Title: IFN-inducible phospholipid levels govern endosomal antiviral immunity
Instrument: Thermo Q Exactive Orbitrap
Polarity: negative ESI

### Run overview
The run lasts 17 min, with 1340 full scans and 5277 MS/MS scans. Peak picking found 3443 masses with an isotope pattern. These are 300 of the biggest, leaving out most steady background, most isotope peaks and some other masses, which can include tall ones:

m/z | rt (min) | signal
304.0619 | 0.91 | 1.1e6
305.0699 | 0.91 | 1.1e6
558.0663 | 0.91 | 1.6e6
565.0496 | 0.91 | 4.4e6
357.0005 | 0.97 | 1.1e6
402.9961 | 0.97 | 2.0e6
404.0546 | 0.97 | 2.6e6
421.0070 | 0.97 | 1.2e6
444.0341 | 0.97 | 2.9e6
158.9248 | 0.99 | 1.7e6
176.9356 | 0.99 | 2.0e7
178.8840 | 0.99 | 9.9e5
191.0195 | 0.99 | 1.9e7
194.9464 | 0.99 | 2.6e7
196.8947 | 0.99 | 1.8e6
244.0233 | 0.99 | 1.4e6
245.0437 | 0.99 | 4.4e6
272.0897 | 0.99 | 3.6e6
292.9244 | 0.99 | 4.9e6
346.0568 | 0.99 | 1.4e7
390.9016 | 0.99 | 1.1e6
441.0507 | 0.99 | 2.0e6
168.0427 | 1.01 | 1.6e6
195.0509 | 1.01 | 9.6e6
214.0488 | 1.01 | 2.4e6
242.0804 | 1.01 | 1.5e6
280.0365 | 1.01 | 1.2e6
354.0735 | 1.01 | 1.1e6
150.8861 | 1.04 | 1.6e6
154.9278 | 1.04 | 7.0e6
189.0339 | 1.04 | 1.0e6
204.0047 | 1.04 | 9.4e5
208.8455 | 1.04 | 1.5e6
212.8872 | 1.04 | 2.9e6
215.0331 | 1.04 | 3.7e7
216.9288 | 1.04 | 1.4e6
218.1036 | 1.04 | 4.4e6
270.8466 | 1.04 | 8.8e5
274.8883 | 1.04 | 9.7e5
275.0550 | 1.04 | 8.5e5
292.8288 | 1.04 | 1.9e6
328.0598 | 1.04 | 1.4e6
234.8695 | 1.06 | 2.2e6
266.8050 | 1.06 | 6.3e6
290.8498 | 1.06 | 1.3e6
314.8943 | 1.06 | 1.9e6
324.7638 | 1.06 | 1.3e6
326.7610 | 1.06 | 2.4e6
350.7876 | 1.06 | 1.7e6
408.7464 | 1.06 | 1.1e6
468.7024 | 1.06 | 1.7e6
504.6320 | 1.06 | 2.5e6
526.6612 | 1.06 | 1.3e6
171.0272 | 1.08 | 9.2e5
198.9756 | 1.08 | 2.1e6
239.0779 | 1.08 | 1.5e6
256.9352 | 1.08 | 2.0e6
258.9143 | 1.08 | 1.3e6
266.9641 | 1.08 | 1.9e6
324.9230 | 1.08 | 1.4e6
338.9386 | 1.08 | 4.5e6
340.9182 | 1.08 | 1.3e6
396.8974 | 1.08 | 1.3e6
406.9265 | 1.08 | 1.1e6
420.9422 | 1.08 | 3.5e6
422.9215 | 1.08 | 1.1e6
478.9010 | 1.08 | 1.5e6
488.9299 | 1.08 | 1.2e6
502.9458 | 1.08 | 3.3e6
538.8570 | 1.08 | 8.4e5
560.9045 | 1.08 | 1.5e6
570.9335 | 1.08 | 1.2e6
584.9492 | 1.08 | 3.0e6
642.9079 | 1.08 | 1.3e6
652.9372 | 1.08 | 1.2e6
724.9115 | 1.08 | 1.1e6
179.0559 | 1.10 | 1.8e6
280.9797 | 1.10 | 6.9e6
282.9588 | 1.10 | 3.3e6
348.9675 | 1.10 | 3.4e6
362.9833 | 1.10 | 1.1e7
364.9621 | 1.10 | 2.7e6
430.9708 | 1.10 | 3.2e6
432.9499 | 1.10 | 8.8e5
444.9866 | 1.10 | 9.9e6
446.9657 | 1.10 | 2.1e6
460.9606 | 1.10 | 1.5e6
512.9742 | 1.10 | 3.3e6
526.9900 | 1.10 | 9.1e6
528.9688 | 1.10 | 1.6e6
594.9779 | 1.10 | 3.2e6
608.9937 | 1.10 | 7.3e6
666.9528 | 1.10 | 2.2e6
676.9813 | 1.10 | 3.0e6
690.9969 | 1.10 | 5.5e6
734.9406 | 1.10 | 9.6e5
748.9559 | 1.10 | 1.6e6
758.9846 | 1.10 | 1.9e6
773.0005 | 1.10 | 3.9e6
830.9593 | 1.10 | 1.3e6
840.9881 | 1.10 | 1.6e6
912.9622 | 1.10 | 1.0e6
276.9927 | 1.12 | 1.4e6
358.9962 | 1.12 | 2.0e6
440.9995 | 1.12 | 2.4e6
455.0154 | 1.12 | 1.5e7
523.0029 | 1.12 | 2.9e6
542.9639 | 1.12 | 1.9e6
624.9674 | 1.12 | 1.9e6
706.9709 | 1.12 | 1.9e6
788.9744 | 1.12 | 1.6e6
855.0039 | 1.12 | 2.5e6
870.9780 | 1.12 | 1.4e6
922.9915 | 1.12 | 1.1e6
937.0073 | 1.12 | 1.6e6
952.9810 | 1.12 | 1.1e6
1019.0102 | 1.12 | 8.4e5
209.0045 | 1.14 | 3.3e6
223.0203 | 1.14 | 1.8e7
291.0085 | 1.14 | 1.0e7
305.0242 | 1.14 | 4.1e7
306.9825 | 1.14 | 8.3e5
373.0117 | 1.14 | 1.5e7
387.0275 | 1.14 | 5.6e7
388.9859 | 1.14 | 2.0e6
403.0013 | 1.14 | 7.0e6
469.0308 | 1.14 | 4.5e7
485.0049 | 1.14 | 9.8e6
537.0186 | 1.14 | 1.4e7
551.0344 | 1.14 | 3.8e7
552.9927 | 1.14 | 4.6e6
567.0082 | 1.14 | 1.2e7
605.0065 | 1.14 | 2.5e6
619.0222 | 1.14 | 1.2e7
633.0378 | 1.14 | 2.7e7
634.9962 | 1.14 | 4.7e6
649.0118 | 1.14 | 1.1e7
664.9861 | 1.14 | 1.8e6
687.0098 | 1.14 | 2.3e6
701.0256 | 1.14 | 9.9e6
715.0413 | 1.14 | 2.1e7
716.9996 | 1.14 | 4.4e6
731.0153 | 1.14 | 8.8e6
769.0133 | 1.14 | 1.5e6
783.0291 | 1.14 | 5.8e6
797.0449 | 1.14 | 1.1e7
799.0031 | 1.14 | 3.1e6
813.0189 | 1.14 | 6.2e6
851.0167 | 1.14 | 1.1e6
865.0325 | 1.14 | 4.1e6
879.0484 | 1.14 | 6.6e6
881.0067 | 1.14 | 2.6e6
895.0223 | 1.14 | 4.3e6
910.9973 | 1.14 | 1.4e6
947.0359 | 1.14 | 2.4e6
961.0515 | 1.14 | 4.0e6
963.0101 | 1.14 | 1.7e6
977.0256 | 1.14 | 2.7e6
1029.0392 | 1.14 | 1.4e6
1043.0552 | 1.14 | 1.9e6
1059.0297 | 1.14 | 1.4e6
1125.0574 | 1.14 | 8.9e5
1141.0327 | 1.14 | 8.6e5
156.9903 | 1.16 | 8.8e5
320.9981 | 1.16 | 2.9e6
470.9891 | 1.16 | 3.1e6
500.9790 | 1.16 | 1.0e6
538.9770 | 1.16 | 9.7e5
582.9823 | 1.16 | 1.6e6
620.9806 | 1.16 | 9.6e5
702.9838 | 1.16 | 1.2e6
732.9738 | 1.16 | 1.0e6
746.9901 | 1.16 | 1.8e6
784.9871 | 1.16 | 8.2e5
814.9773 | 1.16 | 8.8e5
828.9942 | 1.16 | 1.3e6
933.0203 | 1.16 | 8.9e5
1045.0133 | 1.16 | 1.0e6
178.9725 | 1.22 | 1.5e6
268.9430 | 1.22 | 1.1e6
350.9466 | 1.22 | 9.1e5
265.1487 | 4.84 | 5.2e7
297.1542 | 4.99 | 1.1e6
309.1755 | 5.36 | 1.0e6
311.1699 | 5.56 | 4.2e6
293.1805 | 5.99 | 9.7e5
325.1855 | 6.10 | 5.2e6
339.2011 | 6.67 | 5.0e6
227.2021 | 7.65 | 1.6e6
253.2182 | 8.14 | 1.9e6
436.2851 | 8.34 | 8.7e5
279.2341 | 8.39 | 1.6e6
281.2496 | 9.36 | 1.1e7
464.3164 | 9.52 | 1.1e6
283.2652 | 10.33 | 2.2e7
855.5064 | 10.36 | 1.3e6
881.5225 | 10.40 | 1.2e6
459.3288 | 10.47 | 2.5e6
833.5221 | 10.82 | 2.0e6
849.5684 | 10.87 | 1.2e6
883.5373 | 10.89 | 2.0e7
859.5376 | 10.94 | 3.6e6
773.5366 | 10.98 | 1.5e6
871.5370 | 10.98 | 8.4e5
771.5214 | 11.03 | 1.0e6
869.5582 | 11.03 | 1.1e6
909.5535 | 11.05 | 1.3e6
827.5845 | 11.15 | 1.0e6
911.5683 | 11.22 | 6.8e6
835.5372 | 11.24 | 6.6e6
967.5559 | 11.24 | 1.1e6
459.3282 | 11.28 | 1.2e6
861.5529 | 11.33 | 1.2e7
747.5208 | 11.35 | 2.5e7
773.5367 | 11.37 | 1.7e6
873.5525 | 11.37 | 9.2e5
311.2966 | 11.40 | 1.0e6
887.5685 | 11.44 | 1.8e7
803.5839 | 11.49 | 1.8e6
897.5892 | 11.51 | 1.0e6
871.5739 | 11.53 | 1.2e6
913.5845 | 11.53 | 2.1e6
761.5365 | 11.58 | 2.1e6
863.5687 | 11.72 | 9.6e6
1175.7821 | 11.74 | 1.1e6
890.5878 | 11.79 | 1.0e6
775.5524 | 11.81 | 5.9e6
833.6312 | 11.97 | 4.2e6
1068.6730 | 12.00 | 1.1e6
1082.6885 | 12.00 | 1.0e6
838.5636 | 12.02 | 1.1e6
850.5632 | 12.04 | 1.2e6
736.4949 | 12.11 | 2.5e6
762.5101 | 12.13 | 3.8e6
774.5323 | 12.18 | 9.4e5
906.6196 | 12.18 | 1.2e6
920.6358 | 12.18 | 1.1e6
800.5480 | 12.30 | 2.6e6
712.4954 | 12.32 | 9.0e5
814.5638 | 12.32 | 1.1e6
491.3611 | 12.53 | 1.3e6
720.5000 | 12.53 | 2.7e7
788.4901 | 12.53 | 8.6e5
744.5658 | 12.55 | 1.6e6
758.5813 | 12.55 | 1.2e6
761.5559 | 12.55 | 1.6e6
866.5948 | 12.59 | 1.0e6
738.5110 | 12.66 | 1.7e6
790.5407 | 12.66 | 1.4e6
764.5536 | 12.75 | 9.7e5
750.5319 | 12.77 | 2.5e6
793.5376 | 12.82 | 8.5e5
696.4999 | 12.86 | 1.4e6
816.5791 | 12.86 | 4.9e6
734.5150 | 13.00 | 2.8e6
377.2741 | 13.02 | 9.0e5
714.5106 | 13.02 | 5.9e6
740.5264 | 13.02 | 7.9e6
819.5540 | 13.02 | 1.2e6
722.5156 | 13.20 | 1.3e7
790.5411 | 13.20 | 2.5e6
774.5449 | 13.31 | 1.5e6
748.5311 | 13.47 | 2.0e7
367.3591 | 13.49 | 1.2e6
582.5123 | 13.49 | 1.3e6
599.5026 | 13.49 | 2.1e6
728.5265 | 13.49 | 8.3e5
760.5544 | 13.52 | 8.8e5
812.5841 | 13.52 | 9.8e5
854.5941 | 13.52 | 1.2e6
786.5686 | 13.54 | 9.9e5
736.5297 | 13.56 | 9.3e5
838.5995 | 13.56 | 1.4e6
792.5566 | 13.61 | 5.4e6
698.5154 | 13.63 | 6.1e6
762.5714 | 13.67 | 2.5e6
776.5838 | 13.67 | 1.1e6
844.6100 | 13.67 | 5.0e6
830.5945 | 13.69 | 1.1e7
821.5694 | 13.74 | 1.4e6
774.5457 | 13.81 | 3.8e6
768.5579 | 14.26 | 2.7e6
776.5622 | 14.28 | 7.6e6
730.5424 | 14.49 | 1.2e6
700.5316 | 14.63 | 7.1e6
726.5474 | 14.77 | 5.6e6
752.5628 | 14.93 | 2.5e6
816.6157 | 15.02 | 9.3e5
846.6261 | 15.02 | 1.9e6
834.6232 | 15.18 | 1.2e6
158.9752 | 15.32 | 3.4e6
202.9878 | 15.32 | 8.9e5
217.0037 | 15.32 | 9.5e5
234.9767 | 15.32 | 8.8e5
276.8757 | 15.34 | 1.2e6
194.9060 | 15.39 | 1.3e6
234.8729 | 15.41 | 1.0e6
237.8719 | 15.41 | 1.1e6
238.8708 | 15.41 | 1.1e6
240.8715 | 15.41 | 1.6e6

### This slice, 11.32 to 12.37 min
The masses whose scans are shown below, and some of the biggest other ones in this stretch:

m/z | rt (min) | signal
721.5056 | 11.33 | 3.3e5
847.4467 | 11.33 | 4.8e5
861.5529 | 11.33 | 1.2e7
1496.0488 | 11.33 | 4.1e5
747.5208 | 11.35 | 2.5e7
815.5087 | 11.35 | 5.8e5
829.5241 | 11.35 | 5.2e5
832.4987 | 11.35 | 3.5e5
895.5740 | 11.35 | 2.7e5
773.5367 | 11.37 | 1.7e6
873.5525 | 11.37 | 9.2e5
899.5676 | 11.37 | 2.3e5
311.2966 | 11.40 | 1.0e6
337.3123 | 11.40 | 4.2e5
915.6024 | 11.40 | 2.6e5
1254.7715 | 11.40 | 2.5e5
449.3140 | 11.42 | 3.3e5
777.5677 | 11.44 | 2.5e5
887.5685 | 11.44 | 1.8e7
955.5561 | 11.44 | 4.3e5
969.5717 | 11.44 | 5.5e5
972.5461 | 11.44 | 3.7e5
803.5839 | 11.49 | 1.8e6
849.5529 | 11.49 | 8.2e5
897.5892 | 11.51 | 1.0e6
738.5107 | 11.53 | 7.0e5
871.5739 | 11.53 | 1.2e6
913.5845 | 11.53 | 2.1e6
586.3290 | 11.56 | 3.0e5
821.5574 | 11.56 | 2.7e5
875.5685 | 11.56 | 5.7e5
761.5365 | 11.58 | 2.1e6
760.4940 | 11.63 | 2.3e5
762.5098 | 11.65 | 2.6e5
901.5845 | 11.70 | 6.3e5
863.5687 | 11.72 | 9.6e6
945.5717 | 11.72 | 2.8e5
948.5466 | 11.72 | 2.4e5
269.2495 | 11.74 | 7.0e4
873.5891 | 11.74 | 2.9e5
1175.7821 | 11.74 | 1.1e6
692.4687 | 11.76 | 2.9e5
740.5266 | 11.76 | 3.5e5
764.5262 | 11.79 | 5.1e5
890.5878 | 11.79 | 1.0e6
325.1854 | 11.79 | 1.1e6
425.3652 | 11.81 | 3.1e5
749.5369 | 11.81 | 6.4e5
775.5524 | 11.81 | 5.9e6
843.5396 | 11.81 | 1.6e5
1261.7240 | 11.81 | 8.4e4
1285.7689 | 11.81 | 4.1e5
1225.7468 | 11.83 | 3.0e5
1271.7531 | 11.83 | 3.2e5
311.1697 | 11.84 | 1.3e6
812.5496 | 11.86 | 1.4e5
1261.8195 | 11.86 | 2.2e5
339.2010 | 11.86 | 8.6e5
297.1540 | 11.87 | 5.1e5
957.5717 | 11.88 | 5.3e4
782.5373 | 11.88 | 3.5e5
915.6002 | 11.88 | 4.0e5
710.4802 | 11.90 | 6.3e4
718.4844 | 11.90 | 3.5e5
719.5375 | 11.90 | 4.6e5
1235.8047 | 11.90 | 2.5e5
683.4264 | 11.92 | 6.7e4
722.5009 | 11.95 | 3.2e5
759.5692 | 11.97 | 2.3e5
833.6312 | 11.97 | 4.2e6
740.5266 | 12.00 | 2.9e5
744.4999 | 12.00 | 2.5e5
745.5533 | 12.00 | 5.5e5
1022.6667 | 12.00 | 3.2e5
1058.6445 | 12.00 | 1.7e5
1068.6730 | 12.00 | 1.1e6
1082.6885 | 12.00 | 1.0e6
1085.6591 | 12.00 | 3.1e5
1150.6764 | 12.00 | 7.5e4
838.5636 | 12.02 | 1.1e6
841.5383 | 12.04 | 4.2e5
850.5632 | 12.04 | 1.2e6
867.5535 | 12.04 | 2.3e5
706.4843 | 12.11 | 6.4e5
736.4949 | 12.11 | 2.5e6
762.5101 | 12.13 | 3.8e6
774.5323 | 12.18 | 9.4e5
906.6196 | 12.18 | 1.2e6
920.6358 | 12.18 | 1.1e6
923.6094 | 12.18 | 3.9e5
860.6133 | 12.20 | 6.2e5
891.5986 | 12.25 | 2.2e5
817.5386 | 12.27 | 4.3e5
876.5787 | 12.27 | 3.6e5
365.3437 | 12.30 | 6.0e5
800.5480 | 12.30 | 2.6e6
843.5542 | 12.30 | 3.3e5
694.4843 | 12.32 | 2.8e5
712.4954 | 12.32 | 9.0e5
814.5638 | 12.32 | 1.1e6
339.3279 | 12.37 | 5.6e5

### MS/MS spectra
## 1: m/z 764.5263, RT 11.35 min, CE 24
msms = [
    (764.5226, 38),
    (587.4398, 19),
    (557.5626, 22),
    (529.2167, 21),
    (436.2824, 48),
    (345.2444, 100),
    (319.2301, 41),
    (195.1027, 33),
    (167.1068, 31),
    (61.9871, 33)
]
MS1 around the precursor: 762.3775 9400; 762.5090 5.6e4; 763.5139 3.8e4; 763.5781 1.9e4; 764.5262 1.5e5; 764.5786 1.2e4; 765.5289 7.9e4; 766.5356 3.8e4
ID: Ion formula probably C43H75NO8P-.

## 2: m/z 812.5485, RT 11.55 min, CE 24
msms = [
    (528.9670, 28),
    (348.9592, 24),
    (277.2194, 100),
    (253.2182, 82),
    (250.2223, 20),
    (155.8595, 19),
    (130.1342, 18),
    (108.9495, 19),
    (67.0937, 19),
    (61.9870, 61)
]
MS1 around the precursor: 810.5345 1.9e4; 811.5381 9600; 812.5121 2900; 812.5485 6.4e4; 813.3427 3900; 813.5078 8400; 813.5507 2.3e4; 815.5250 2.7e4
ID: Ion formula probably C44H79NO10P-.

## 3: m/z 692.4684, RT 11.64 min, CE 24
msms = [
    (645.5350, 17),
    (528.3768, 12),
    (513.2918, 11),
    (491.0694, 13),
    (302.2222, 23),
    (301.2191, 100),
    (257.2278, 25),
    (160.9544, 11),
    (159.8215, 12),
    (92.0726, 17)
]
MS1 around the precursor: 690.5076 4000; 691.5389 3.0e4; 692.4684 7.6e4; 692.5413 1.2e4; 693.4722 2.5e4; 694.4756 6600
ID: Probably PE O-34:6, C39H68NO7P, as [M-H]-. Estimated probability 0.72.
Assigned peaks:
92.0726 = C3H10NO2-
257.2278 = C19H29-

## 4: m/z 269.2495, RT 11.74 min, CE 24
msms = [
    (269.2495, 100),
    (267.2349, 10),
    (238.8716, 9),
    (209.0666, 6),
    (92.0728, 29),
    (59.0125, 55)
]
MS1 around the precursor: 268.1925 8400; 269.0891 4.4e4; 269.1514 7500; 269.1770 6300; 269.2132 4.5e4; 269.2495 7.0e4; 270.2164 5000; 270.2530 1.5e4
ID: Ion formula C17H33O2-; adduct and structure open. The spectrum may be mixed.

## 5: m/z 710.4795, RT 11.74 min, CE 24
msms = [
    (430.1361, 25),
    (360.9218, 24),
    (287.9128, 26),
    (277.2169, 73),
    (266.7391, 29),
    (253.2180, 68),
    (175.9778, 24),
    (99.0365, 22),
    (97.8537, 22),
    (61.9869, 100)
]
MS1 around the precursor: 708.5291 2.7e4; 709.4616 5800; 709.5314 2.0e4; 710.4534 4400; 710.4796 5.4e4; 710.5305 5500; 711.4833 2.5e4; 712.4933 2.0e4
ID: Ion formula probably C39H69NO8P-.

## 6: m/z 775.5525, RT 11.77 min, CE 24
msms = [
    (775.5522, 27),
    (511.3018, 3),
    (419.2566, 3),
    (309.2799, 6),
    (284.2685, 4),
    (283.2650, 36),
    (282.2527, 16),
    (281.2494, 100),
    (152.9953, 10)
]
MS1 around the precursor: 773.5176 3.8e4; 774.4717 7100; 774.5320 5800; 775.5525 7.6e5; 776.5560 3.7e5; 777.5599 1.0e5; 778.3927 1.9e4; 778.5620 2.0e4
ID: Lipid: PG 18:0_18:1 (C42H81O10P, [M-H]-).
Assigned peaks:
152.9953 = C3H6O5P-
281.2494 = C18H33O2-
283.2650 = C18H35O2-
309.2799 = C20H37O2-
775.5522 = C42H80O10P- (precursor)

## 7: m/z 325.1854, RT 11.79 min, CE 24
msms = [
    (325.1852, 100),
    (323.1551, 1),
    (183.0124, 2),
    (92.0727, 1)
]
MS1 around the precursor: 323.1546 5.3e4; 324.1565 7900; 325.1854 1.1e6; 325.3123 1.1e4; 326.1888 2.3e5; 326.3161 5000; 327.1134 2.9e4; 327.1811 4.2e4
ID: C18H29O3S-; most likely C18H30O3S as [M-H]-. No structure assigned. Estimated probability 0.87. Class: Benzene and substituted derivatives.
Assigned peaks:
183.0124 = C8H7O3S-
325.1852 = C18H29O3S- (precursor)
Ranked candidates for C18H30O3S [M-H]-:
4-dodecan-3-ylbenzenesulfonic acid, CCCCCCCCCC(CC)c1ccc(S(=O)(=O)O)cc1: 7%
3-dodecylbenzenesulfonic acid, CCCCCCCCCCCCc1cccc(S(=O)(=O)O)c1: 6%
4-dodecan-2-ylbenzenesulfonic acid, CCCCCCCCCCC(C)c1ccc(S(=O)(=O)O)cc1: 6%
Dodecylbenzenesulfonic acid, CCCCCCCCCCCCc1ccc(S(=O)(=O)O)cc1: 6%
2-dodecylbenzenesulfonic acid, CCCCCCCCCCCCc1ccccc1S(=O)(=O)O: 5%
not listed: 70%

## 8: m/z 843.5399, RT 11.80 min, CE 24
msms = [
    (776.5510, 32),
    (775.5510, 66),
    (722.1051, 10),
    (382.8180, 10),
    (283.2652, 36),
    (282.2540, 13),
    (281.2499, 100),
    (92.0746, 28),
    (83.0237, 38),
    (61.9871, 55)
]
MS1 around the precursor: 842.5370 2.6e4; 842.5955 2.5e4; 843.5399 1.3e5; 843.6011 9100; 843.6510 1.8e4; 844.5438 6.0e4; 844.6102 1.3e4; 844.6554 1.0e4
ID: Comes out with scan 6, and together they fit one molecule, C42H81O10P, as [M-H]- there and [M-H+HCOONa]- here. The ion is then C43H81NaO12P-.
Assigned peaks:
281.2499 = C18H33O2-
283.2652 = C18H35O2-
775.5510 = C42H80O10P-

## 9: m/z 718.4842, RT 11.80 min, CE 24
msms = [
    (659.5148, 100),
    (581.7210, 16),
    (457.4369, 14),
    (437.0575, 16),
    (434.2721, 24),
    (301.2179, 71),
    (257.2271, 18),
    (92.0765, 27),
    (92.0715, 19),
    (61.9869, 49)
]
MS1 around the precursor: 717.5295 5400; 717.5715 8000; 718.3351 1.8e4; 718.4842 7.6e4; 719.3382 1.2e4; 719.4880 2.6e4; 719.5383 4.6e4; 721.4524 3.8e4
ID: Ion formula probably C41H69NO7P-.

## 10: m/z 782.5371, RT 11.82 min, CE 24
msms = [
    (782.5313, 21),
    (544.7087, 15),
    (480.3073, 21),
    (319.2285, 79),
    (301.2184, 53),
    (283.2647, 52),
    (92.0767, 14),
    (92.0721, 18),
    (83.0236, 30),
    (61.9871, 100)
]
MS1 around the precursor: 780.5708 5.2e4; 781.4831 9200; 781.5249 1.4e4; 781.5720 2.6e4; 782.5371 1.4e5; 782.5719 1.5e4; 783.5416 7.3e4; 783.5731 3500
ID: Ion formula C43H77NO9P-; adduct and structure open.

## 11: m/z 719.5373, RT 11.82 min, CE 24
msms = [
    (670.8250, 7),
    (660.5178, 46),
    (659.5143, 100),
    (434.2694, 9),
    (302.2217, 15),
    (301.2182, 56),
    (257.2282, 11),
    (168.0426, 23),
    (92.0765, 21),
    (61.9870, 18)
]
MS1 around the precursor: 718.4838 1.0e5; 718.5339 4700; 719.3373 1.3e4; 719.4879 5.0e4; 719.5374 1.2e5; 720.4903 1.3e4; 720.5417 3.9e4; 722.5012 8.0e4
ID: SM 32:1;O2, C37H75N2O6P, [M+HCOO]-; sphingomyelin by its class-specific fragments.
Assigned peaks:
168.0426 = C4H11NO4P-
257.2282 = C19H29-
301.2182 = C20H29O2-
434.2694 = C21H41NO6P-
659.5143 = C36H72N2O6P-

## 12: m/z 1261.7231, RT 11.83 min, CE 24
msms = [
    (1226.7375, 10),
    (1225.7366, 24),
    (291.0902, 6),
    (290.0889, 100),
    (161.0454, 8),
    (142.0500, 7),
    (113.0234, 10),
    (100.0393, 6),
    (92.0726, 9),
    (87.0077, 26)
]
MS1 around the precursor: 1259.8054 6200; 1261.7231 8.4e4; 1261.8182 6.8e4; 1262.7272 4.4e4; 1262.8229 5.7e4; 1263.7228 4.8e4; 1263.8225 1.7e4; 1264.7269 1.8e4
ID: Ion formula probably C60H110ClN2O23-. Another ion of the same compound would help confirm this. Estimated probability 0.68.
Assigned peaks:
92.0726 = C3H10NO2-
161.0454 = C6H9O5-
290.0889 = C11H16NO8-

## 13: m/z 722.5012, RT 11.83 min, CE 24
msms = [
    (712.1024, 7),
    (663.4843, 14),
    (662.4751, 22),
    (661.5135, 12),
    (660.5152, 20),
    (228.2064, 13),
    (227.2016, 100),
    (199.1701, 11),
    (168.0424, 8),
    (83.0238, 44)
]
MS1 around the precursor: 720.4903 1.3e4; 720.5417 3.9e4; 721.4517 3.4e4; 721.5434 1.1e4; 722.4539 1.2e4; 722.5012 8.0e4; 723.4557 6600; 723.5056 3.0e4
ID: Lipid: PC 14:0_14:0 (C36H72NO8P, [M+HCOO]-).
Assigned peaks:
199.1701 = C12H23O2-
227.2016 = C14H27O2-

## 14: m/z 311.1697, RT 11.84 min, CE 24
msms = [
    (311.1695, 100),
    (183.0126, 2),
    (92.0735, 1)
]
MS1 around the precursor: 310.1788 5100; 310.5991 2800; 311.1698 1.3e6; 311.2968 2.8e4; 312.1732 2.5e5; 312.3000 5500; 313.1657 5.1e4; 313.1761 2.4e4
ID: C17H27O3S-; most likely C17H28O3S as [M-H]-. No structure assigned. Estimated probability 0.91. Class: Benzene and substituted derivatives. A better scan would help confirm this.
Assigned peaks:
183.0126 = C8H7O3S-
311.1695 = C17H27O3S- (precursor)

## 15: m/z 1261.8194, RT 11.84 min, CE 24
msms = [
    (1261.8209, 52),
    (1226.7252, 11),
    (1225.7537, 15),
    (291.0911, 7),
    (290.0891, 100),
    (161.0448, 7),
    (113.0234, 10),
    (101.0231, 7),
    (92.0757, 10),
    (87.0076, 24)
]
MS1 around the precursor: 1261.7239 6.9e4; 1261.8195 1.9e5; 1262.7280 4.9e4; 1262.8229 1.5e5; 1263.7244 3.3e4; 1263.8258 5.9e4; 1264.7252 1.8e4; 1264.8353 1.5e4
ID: [M-H]- of C65H118N2O21; a weak lead is GM3 d18:1/24:1, CCCCCCCCC=CCCCCCCCCCCCCCC(=O)NC(COC1OC(CO)C(OC2OC(CO)C(O)C(OC3(C(=O)O)CC(O)C(NC(C)=O)C(C(O)C(O)CO)O3)C2O)C(O)C1O)C(O)C=CCCCCCCCCCCCCC or something close to it. Estimated probability 0.51. Class: Sphingolipids. A better scan would help confirm this.
Assigned peaks:
290.0891 = C11H16NO8-
1261.8209 = C65H117N2O21- (precursor)
Ranked candidates for C65H118N2O21 [M-H]-:
GM3 d18:1/24:1, CCCCCCCCC=CCCCCCCCCCCCCCC(=O)NC(COC1OC(CO)C(OC2OC(CO)C(O)C(OC3(C(=O)O)CC(O)C(NC(C)=O)C(C(O)C(O)CO)O3)C2O)C(O)C1O)C(O)C=CCCCCCCCCCCCCC: 12%
GM3 d20:1/22:1, CCCCCCCCC=CCCCCCCCCCCCC(=O)NC(COC1OC(CO)C(OC2OC(CO)C(O)C(OC3(C(=O)O)CC(O)C(NC(C)=O)C(C(O)C(O)CO)O3)C2O)C(O)C1O)C(O)C=CCCCCCCCCCCCCCCC: 6%
CCCCCCCCC=CCCCCCC(=O)NC(COC1OC(CO)C(OC2OC(CO)C(O)C(OC3(C(=O)O)CC(O)C(NC(C)=O)C(C(O)C(O)CO)O3)C2O)C(O)C1O)C(O)C=CCCCCCCCCCCCCCCCCCCCCC: 4%
CCCCCC=CC=CCCCCCCCCC(=O)NC(COC1OC(CO)C(OC2OC(CO)C(O)C(OC3(C(=O)O)CC(O)C(NC(C)=O)C(C(O)C(O)CO)O3)C2O)C(O)C1O)C(O)CCCCCCCCCCCCCCCCCCCCC: 3%
not listed: 75%

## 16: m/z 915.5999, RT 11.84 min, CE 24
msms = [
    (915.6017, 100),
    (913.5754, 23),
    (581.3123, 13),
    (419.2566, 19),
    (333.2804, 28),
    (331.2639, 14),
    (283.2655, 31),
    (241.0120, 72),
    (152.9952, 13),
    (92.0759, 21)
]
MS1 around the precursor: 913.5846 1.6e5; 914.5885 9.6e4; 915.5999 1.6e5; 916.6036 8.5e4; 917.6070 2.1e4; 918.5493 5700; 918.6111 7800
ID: Fragments are those of a phosphatidylinositol. Mass fits PI 18:0_22:3, C49H89O13P, as [M-H]-.
Assigned peaks:
152.9952 = C3H6O5P-
241.0120 = C6H10O8P-
283.2655 = C18H35O2-
333.2804 = C22H37O2-
419.2566 = C21H40O6P-
581.3123 = C27H50O11P-
915.6017 = C49H88O13P- (precursor)

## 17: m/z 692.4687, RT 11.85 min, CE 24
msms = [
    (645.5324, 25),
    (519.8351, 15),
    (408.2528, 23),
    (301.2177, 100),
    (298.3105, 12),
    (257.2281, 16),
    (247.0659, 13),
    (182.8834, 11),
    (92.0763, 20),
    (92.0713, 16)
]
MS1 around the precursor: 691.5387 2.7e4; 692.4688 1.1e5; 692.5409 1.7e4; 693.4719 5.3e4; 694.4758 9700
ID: Probably PE O-34:6, C39H68NO7P, as [M-H]-. Estimated probability 0.76.
Assigned peaks:
92.0713 = C3H10NO2-
257.2281 = C19H29-
301.2177 = C20H29O2-
408.2528 = C19H39NO6P-

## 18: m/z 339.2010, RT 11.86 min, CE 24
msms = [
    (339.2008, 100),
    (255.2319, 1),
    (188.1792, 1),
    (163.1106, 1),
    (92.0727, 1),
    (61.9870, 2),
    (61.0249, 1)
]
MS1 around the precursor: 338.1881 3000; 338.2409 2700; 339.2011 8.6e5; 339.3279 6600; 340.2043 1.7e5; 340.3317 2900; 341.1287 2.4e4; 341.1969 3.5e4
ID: Ion formula probably C19H31O3S-. A better scan would help confirm this.

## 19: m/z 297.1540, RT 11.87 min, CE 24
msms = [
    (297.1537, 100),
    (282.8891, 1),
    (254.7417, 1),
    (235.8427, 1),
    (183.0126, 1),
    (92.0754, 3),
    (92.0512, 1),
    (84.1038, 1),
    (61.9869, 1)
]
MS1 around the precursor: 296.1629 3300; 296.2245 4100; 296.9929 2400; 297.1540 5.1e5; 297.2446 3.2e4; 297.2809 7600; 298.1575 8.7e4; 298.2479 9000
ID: Ion formula C16H25O3S-; adduct and structure open. A better scan would help confirm this.

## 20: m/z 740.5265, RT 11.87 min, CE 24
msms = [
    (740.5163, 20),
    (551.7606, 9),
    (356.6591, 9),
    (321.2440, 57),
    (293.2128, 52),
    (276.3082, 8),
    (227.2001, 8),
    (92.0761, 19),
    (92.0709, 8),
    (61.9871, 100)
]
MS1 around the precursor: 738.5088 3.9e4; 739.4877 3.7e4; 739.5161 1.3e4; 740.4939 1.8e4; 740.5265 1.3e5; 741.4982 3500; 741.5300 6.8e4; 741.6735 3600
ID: Ion formula probably C41H75NO8P-. Estimated probability 0.61.
Assigned peaks:
92.0709 = C3H10NO2-
293.2128 = C18H29O3-
321.2440 = C20H33O3-
740.5163 = C41H75NO8P- (precursor)

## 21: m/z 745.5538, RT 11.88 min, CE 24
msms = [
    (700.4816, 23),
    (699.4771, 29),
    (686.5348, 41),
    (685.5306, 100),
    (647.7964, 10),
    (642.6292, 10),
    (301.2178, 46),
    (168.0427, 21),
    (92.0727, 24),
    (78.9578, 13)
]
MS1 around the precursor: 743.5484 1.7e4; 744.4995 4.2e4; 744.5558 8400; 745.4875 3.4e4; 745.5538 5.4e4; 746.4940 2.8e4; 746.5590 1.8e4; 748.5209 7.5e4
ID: Fragments are those of a sphingomyelin. Mass fits SM 34:2;O2, C39H77N2O6P, as [M+HCOO]-.
Assigned peaks:
92.0727 = C3H10NO2-
168.0427 = C4H11NO4P-
301.2178 = C20H29O2-
685.5306 = C38H74N2O6P-

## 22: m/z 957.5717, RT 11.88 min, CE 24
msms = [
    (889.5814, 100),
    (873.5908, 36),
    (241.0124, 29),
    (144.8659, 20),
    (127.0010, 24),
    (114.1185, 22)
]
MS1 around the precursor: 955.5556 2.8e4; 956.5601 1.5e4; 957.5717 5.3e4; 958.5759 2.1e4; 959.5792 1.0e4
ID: Ion formula probably C48H87NaO15P-. Another ion of the same compound would help confirm this. Estimated probability 0.56.
Assigned peaks:
127.0010 = C3H4NaO4-

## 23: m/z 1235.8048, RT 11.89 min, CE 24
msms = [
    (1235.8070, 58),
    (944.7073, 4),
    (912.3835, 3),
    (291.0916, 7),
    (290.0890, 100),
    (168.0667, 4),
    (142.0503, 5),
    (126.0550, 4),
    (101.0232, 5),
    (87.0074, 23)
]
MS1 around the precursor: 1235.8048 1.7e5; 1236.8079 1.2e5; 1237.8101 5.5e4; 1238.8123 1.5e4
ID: C63H115N2O21-; most likely C63H116N2O21 as [M-H]-. No structure assigned. Estimated probability 0.95. Class: Sphingolipids.
Assigned peaks:
142.0503 = C6H8NO3-
290.0890 = C11H16NO8-
1235.8070 = C63H115N2O21- (precursor)
Ranked candidates for C63H116N2O21 [M-H]-:
GM3 d18:1/22:0, CCCCCCCCCCCCCC=CC(O)C(COC1OC(CO)C(OC2OC(CO)C(O)C(OC3(C(=O)O)CC(O)C(NC(C)=O)C(C(O)C(O)CO)O3)C2O)C(O)C1O)NC(=O)CCCCCCCCCCCCCCCCCCCCC: 20%
GM3 d20:0/20:1, CCCCCCCCC=CCCCCCCCCCC(=O)NC(COC1OC(CO)C(OC2OC(CO)C(O)C(OC3(C(=O)O)CC(O)C(NC(C)=O)C(C(O)C(O)CO)O3)C2O)C(O)C1O)C(O)CCCCCCCCCCCCCCCCC: 15%
CCCCCCCCCCCCCCCCCC=CC(O)C(COC1OC(CO)C(OC2OC(CO)C(O)C(OC3(C(=O)O)CC(O)C(NC(C)=O)C(C(O)C(O)CO)O3)C2O)C(O)C1O)NC(=O)CCCCCCCCCCCCCCCCC: 4%
CCCCCCCCCCCCCCCCCCCC=CC(O)C(COC1OC(CO)C(OC2OC(CO)C(O)C(OC3(C(=O)O)CC(O)C(NC(C)=O)C(C(O)C(O)CO)O3)C2O)C(O)C1O)NC(=O)CCCCCCCCCCCCCCC: 4%
CCCCCCCCCCCC=CC(O)C(COC1OC(CO)C(OC2OC(CO)C(O)C(OC3(C(=O)O)CC(O)C(NC(C)=O)C(C(O)C(O)CO)O3)C2O)C(O)C1O)NC(=O)CCCCCCCCCCCCCCCCCCCCCCC: 3%
not listed: 54%

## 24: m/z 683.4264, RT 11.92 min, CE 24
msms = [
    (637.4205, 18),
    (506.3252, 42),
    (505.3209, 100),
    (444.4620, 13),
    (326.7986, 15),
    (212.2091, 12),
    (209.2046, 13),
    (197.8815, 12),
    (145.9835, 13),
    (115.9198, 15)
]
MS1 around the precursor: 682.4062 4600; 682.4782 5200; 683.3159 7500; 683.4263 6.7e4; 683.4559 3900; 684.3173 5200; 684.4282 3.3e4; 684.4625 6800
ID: Mass differences fit CH2O2 to 637.4205. Candidate ion formulas, none certain: C34H59N4O10- 0.18. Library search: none.

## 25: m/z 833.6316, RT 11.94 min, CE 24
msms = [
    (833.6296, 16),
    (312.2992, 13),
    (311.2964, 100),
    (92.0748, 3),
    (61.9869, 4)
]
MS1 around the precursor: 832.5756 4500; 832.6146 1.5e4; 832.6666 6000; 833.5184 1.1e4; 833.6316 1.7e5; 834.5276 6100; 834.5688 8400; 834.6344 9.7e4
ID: Level 3: PG 20:0_20:0 | C46H91O10P | [M-H]-. The spectrum gives chain length, not branching or attachment site.
Assigned peaks:
311.2964 = C20H39O2-
833.6296 = C46H90O10P- (precursor)

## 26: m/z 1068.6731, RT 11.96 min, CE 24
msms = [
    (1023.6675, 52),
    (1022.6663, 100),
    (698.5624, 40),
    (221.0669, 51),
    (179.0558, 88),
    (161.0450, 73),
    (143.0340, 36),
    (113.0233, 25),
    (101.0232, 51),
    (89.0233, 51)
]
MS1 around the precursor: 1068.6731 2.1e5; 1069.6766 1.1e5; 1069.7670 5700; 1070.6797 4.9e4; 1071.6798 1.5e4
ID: Ion formula C53H98NO20-; adduct and structure open. Estimated probability 0.97. Class: Sphingolipids.
Assigned peaks:
161.0450 = C6H9O5-
179.0558 = C6H11O6-
221.0669 = C8H13O7-
1022.6663 = C52H96NO18-

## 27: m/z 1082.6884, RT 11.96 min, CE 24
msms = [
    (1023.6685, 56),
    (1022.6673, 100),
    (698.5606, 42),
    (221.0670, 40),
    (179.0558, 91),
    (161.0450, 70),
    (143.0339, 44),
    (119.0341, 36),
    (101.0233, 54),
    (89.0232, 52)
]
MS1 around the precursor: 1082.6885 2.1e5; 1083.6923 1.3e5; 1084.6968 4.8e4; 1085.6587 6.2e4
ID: C54H100NO20-; most likely C52H97NO18 as [M+CH3COO]-. No structure assigned. Estimated probability 0.93. Class: Sphingolipids.
Assigned peaks:
161.0450 = C6H9O5-
179.0558 = C6H11O6-
221.0670 = C8H13O7-
698.5606 = C40H76NO8-
1022.6673 = C52H96NO18-
Ranked candidates for C52H97NO18 [M+CH3COO]-:
CCCCCCCCCCCCCC=CC(O)C(COC1OC(CO)C(OC2OC(CO)C(OC3OC(CO)C(O)C(O)C3O)C(O)C2O)C(O)C1O)NC(=O)CCCCCCCCCCCCCCC: 5%
iGb3Cer d18:0/16:1, CCCCCCC=CCCCCCCCC(=O)NC(COC1OC(CO)C(OC2OC(CO)C(O)C(OC3OC(CO)C(O)C(O)C3O)C2O)C(O)C1O)C(O)CCCCCCCCCCCCCCC: 5%
not listed: 90%

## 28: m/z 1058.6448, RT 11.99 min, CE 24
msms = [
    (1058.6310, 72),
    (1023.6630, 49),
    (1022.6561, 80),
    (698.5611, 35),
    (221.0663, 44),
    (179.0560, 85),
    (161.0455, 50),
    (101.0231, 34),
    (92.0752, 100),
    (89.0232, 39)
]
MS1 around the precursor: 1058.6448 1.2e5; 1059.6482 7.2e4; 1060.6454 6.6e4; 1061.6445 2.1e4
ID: Comes out with scan 27, and together they fit one molecule, C52H97NO18, as [M+CH3COO]- there and [M+Cl]- here. The ion is then C52H97ClNO18-.

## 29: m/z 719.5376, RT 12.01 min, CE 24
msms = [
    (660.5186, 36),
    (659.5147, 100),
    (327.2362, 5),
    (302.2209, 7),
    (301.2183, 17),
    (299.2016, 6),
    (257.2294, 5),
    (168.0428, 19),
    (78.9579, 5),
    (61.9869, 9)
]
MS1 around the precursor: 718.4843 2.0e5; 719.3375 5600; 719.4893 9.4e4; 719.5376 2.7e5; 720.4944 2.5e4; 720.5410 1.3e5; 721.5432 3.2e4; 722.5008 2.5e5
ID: Lipid: SM 32:1;O2 (C37H75N2O6P, [M+HCOO]-). Sum composition; the individual chains are not resolved.
Assigned peaks:
168.0428 = C4H11NO4P-
299.2016 = C20H27O2-
301.2183 = C20H29O2-
659.5147 = C36H72N2O6P-

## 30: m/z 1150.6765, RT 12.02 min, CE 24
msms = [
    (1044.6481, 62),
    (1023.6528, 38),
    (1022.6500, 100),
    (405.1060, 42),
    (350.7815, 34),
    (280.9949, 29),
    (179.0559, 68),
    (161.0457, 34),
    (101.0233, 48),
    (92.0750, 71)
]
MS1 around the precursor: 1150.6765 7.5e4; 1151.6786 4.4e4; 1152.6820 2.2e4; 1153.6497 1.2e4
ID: Ion formula probably C55H101NNaO22-. Another ion of the same compound would help confirm this. Estimated probability 0.85.
Assigned peaks:
161.0457 = C6H9O5-
179.0559 = C6H11O6-
1022.6500 = C48H96NO21-

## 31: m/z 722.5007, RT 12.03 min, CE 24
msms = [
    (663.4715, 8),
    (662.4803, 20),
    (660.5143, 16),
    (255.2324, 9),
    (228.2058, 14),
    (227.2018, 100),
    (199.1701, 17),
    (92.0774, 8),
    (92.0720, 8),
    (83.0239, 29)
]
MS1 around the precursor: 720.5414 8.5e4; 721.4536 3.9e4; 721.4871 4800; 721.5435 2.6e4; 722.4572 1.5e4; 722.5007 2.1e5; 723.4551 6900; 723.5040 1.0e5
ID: Level 3: PC 14:0_14:0 | C36H72NO8P | [M+HCOO]-. The spectrum gives chain length, not branching or attachment site.
Assigned peaks:
92.0720 = C3H10NO2-
199.1701 = C12H23O2-
227.2018 = C14H27O2-

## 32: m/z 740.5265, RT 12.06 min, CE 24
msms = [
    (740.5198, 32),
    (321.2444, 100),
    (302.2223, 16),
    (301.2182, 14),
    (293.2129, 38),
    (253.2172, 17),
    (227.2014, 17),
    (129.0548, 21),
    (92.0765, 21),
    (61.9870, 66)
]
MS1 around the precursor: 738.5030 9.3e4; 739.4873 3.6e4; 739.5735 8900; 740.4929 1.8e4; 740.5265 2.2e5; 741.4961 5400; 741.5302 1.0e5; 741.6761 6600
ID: Ion formula C41H75NO8P-; adduct and structure open. Estimated probability 0.94. Class: Glycerophospholipids.
Assigned peaks:
227.2014 = C14H27O2-
253.2172 = C16H29O2-
293.2129 = C18H29O3-
301.2182 = C20H29O2-
321.2444 = C20H33O3-
740.5198 = C41H75NO8P- (precursor)

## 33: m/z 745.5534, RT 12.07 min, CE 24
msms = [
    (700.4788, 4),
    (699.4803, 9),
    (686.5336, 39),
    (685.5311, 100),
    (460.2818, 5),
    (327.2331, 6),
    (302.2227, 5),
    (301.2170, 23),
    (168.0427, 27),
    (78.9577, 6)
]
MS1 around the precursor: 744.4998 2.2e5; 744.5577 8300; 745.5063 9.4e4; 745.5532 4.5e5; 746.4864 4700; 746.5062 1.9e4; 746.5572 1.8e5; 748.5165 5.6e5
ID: SM 34:2;O2, C39H77N2O6P, [M+HCOO]-; sphingomyelin by its class-specific fragments.
Assigned peaks:
168.0427 = C4H11NO4P-
301.2170 = C20H29O2-
327.2331 = C22H31O2-
685.5311 = C38H74N2O6P-

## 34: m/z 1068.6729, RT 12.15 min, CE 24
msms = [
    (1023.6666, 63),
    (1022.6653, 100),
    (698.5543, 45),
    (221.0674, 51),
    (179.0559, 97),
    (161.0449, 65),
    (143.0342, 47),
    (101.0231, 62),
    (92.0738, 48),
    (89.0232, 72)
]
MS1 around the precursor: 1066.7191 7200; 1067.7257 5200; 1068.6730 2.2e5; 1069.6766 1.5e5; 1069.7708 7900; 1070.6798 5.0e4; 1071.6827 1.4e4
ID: Comes out with scan 27, and together they fit one molecule, C52H97NO18, as [M+CH3COO]- there and [M+HCOO]- here. That would make the ion C53H98NO20-.

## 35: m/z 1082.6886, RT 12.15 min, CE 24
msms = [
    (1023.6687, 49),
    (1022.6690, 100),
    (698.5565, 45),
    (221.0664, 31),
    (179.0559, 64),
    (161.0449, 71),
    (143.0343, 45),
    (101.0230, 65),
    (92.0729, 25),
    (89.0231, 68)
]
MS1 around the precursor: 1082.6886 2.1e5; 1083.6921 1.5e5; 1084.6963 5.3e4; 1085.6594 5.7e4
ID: C54H100NO20-; most likely C52H97NO18 as [M+CH3COO]-. No structure assigned.

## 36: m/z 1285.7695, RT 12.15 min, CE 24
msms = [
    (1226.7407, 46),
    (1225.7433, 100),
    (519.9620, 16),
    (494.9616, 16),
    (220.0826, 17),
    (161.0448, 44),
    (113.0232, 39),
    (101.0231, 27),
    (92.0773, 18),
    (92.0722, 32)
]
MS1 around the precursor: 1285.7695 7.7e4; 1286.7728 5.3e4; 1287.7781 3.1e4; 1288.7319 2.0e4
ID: Ion formula probably C62H113N2O25-. Estimated probability 0.69.
Assigned peaks:
92.0722 = C3H10NO2-
220.0826 = C8H14NO6-
1225.7433 = C60H109N2O23-
1226.7407 = C61H110O24-•

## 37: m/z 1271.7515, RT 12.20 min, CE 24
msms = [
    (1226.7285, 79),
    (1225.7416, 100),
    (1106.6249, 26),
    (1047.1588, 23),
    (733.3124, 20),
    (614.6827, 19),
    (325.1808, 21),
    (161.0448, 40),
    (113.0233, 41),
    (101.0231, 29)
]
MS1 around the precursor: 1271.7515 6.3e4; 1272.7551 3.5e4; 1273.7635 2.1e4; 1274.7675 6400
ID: This mass peaks at the same time as that of scan 12, and together they fit one molecule, C60H110N2O23, as [M+Cl]- there and [M+HCOO]- here. Without that clue: Mass differences fit CH3NO to 1226.7285, CH2O2 to 1225.7416. Formula: undetermined. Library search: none.

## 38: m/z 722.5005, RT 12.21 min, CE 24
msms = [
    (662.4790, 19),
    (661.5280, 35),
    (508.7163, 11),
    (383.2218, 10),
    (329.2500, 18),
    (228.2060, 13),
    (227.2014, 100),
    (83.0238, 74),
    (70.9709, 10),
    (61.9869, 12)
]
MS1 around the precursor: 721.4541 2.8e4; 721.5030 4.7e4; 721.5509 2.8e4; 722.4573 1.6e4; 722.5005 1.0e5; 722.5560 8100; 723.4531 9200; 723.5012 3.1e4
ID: Fragments are those of a phosphatidylcholine. Mass fits PC 14:0_14:0, C36H72NO8P, as [M+HCOO]-.
Assigned peaks:
227.2014 = C14H27O2-
329.2500 = C22H33O2-
383.2218 = C17H36O7P-
662.4790 = C35H69NO8P-

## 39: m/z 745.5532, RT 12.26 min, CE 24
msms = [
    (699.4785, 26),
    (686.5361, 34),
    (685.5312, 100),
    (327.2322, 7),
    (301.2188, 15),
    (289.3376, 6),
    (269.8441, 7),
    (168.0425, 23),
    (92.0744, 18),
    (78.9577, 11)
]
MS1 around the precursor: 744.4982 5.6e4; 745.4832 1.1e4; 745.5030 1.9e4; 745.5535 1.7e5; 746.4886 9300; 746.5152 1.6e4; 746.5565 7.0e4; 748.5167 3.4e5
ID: Lipid: SM 34:2;O2 (C39H77N2O6P, [M+HCOO]-).
Assigned peaks:
168.0425 = C4H11NO4P-
301.2188 = C20H29O2-
327.2322 = C15H36O5P-
685.5312 = C38H74N2O6P-

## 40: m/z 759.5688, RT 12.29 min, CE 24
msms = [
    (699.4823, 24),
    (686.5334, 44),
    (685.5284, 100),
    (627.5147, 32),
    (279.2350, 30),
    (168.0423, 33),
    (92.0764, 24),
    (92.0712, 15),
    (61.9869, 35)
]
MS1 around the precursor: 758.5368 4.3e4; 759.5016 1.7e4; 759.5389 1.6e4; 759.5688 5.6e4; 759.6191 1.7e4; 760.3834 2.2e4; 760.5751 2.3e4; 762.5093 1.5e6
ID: Ion formula C41H80N2O8P-; adduct and structure open. Estimated probability 0.94. Class: Sphingolipids.
Assigned peaks:
92.0712 = C3H10NO2-
168.0423 = C8H8O4-•
627.5147 = C37H72O5P-
685.5284 = C38H74N2O6P-

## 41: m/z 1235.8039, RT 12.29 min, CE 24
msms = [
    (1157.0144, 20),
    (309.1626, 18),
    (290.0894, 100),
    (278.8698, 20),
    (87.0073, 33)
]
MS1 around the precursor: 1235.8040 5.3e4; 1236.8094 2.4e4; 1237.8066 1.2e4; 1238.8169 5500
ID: [M-H]- of C63H116N2O21; a weak lead is GM3 d18:0/22:1, CCCCCCCCC=CCCCCCCCCCCCC(=O)NC(COC1OC(CO)C(OC2OC(CO)C(O)C(OC3(C(=O)O)CC(O)C(NC(C)=O)C(C(O)C(O)CO)O3)C2O)C(O)C1O)C(O)CCCCCCCCCCCCCCC or something close to it. Estimated probability 0.51.
Assigned peaks:
290.0894 = C11H16NO8-

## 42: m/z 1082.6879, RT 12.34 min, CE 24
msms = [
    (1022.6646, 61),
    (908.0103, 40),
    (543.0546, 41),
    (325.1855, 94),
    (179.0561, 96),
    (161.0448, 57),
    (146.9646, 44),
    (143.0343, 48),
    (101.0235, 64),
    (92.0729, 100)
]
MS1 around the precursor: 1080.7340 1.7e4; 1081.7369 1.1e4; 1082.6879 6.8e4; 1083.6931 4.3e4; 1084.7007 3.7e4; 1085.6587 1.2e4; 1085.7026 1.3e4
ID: Ion formula probably C54H100NO20-.

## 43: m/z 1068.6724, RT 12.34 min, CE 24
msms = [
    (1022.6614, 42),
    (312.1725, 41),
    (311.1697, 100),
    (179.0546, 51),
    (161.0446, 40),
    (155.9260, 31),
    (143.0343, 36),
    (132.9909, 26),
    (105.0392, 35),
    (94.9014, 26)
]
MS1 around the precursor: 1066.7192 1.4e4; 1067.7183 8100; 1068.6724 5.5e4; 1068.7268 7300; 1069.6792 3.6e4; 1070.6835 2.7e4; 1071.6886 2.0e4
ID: This mass peaks at the same time as that of scan 27, and the two masses fit one molecule, C52H97NO18, as [M+CH3COO]- there and [M+HCOO]- here. So this ion is probably C53H98NO20-.

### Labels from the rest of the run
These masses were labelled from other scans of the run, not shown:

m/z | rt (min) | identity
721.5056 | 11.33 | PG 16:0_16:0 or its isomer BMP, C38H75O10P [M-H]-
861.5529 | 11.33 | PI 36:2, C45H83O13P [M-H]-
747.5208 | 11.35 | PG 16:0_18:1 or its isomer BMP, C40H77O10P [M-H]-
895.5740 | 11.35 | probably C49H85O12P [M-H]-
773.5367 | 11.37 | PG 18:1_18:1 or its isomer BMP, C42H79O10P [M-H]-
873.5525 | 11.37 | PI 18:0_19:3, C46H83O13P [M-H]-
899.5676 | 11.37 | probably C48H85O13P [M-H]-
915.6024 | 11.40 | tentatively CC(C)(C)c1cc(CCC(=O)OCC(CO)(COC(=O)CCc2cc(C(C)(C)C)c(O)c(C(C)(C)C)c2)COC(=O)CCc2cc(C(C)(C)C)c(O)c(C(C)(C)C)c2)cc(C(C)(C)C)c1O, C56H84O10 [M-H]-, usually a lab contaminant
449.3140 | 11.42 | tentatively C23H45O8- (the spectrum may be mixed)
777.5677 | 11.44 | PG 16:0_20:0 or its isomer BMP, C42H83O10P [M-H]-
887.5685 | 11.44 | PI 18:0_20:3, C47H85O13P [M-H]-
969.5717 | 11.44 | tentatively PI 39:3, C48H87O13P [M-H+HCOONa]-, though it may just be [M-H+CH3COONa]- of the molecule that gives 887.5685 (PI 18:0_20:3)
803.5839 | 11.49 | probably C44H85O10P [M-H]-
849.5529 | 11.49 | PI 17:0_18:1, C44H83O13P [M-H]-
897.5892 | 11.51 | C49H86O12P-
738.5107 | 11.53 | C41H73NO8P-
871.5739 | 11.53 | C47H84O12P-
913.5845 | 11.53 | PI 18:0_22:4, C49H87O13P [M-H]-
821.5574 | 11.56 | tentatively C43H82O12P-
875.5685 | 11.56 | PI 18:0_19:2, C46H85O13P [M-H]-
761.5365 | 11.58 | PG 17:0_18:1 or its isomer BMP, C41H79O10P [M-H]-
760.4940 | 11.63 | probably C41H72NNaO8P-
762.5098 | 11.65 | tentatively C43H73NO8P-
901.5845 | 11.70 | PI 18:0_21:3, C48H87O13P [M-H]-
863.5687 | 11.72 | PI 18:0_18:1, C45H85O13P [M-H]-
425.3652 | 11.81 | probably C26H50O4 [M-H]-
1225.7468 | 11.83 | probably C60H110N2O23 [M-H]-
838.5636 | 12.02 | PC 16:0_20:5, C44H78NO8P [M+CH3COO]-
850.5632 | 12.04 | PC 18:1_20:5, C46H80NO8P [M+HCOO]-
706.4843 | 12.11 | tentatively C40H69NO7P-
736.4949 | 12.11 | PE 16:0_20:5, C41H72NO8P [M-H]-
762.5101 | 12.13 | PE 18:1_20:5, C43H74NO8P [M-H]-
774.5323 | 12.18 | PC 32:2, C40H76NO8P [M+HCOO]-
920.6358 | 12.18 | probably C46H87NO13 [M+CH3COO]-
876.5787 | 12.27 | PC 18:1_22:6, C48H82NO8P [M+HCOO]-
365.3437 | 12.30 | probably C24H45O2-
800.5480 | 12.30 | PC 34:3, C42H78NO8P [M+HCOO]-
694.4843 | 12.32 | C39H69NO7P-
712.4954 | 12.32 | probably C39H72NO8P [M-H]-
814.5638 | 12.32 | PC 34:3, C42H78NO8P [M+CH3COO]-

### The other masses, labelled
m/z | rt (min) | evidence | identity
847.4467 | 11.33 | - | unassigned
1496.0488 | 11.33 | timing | probably [2M-H]- of the molecule that gives 747.5208 (PG 16:0_18:1 or its isomer BMP)
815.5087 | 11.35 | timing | probably [M-H+HCOONa]- of the molecule that gives 747.5208 (PG 16:0_18:1 or its isomer BMP)
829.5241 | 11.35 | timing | probably [M-H+CH3COONa]- of the molecule that gives 747.5208 (PG 16:0_18:1 or its isomer BMP)
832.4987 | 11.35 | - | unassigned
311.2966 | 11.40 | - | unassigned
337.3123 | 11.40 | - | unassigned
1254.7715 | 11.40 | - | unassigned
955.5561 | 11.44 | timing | probably [M-H+HCOONa]- of the molecule that gives 887.5685 (PI 18:0_20:3)
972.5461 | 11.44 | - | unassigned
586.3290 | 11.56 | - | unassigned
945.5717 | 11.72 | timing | probably [M-H+CH3COONa]- of the molecule that gives 863.5687 (PI 18:0_18:1)
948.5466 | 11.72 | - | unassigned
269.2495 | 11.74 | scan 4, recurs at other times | probably C17H33O2- (the spectrum may be mixed) (perhaps background, or a peak's tail)
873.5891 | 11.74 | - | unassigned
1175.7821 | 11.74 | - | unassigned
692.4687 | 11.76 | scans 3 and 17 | likely PE O-34:6, C39H68NO7P [M-H]-
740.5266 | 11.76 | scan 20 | tentatively C41H75NO8P-
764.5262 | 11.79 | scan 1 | tentatively C43H75NO8P-
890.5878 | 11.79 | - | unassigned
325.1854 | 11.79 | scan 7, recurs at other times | probably C18H30O3S [M-H]- (perhaps background, or a peak's tail)
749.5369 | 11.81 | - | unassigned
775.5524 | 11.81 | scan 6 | PG 18:0_18:1 or its isomer BMP, C42H81O10P [M-H]-
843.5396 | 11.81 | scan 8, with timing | probably [M-H+HCOONa]- of the molecule that gives 775.5524 (PG 18:0_18:1 or its isomer BMP)
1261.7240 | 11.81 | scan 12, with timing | probably [M+Cl]- of the molecule that gives 1225.7468 (C60H110N2O23)
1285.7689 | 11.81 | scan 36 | tentatively C62H113N2O25-
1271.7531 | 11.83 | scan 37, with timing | probably [M+HCOO]- of the molecule that gives 1225.7468 (C60H110N2O23)
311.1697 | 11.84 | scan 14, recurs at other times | probably C17H28O3S [M-H]- (perhaps background, or a peak's tail)
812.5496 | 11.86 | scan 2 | tentatively C44H79NO10P-
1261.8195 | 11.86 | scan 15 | tentatively GM3 d18:1/24:1 or an isomer, C65H118N2O21 [M-H]-
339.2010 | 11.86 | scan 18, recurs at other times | tentatively C19H31O3S- (perhaps background, or a peak's tail)
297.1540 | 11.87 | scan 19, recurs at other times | probably C16H25O3S- (perhaps background, or a peak's tail)
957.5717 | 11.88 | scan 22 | tentatively C48H87NaO15P-
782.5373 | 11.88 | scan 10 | probably C43H77NO9P-
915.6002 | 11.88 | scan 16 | PI 18:0_22:3, C49H89O13P [M-H]-
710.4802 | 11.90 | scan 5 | tentatively C39H69NO8P-
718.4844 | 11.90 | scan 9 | tentatively C41H69NO7P-
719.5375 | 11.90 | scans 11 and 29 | SM 32:1;O2, C37H75N2O6P [M+HCOO]-
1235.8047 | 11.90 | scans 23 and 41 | tentatively GM3 d18:0/22:1 or an isomer, C63H116N2O21 [M-H]-
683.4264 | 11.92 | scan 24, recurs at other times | unassigned (perhaps background, or a peak's tail)
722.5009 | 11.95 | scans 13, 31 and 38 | PC 14:0_14:0, C36H72NO8P [M+HCOO]-
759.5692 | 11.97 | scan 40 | C41H80N2O8P-
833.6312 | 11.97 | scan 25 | PG 20:0_20:0 or its isomer BMP, C46H91O10P [M-H]-
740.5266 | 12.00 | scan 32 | C41H75NO8P-
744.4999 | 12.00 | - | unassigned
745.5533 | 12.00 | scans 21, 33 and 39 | SM 34:2;O2, C39H77N2O6P [M+HCOO]-
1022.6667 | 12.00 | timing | probably [M-H]- of the molecule that gives 1082.6885 (C52H97NO18)
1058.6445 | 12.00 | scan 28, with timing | probably [M+Cl]- of the molecule that gives 1082.6885 (C52H97NO18)
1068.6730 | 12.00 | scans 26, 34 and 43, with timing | probably [M+HCOO]- of the molecule that gives 1082.6885 (C52H97NO18)
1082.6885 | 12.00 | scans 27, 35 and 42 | probably C52H97NO18 [M+CH3COO]-
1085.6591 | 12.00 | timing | probably [M+NO3]- of the molecule that gives 1082.6885 (C52H97NO18)
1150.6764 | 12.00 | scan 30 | tentatively C55H101NNaO22-
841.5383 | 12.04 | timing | probably [M+NO3]- of the molecule that gives 838.5636 (PC 16:0_20:5)
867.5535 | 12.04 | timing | probably [M+NO3]- of the molecule that gives 850.5632 (PC 18:1_20:5)
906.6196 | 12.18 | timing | probably [M+HCOO]- of the molecule that gives 920.6358 (C46H87NO13)
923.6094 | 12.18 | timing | probably [M+NO3]- of the molecule that gives 920.6358 (C46H87NO13)
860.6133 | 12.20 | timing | probably [M-H]- of the molecule that gives 920.6358 (C46H87NO13)
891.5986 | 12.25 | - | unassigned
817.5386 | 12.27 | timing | probably [M+NO3]- of the molecule that gives 800.5480 (PC 34:3)
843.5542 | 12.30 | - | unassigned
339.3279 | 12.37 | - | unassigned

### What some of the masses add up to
- At 11.35 min, 4 masses probably come from one molecule, PG 16:0_18:1 or its isomer BMP (C40H77O10P): 747.5208 [M-H]-, 815.5087 [M-H+HCOONa]-, 829.5241 [M-H+CH3COONa]- and 1496.0488 [2M-H]-.
- At 11.44 min, 2 masses probably come from one molecule, PI 18:0_20:3 (C47H85O13P): 887.5685 [M-H]- and 955.5561 [M-H+HCOONa]-.
- At 11.72 min, 2 masses probably come from one molecule, PI 18:0_18:1 (C45H85O13P): 863.5687 [M-H]- and 945.5717 [M-H+CH3COONa]-.
- At 11.81 min, 2 masses probably come from one molecule, PG 18:0_18:1 or its isomer BMP (C42H81O10P): 775.5524 [M-H]- and 843.5396 [M-H+HCOONa]-.
- At 11.83 min, 3 masses probably come from one molecule, C60H110N2O23: 1225.7468 [M-H]-, 1271.7531 [M+HCOO]- and 1261.7240 [M+Cl]-.
- At 12.00 min, 5 masses probably come from one molecule, C52H97NO18: 1082.6885 [M+CH3COO]-, 1022.6667 [M-H]-, 1068.6730 [M+HCOO]-, 1058.6445 [M+Cl]- and 1085.6591 [M+NO3]-.
- At 12.02 min, 2 masses probably come from one molecule, PC 16:0_20:5 (C44H78NO8P): 838.5636 [M+CH3COO]- and 841.5383 [M+NO3]-.
- At 12.04 min, 2 masses probably come from one molecule, PC 18:1_20:5 (C46H80NO8P): 850.5632 [M+HCOO]- and 867.5535 [M+NO3]-.
- At 12.18 min, 4 masses probably come from one molecule, C46H87NO13: 920.6358 [M+CH3COO]-, 860.6133 [M-H]-, 906.6196 [M+HCOO]- and 923.6094 [M+NO3]-.
- At 12.30 min, 2 masses probably come from one molecule, PC 34:3 (C42H78NO8P): 800.5480 [M+HCOO]- and 817.5386 [M+NO3]-.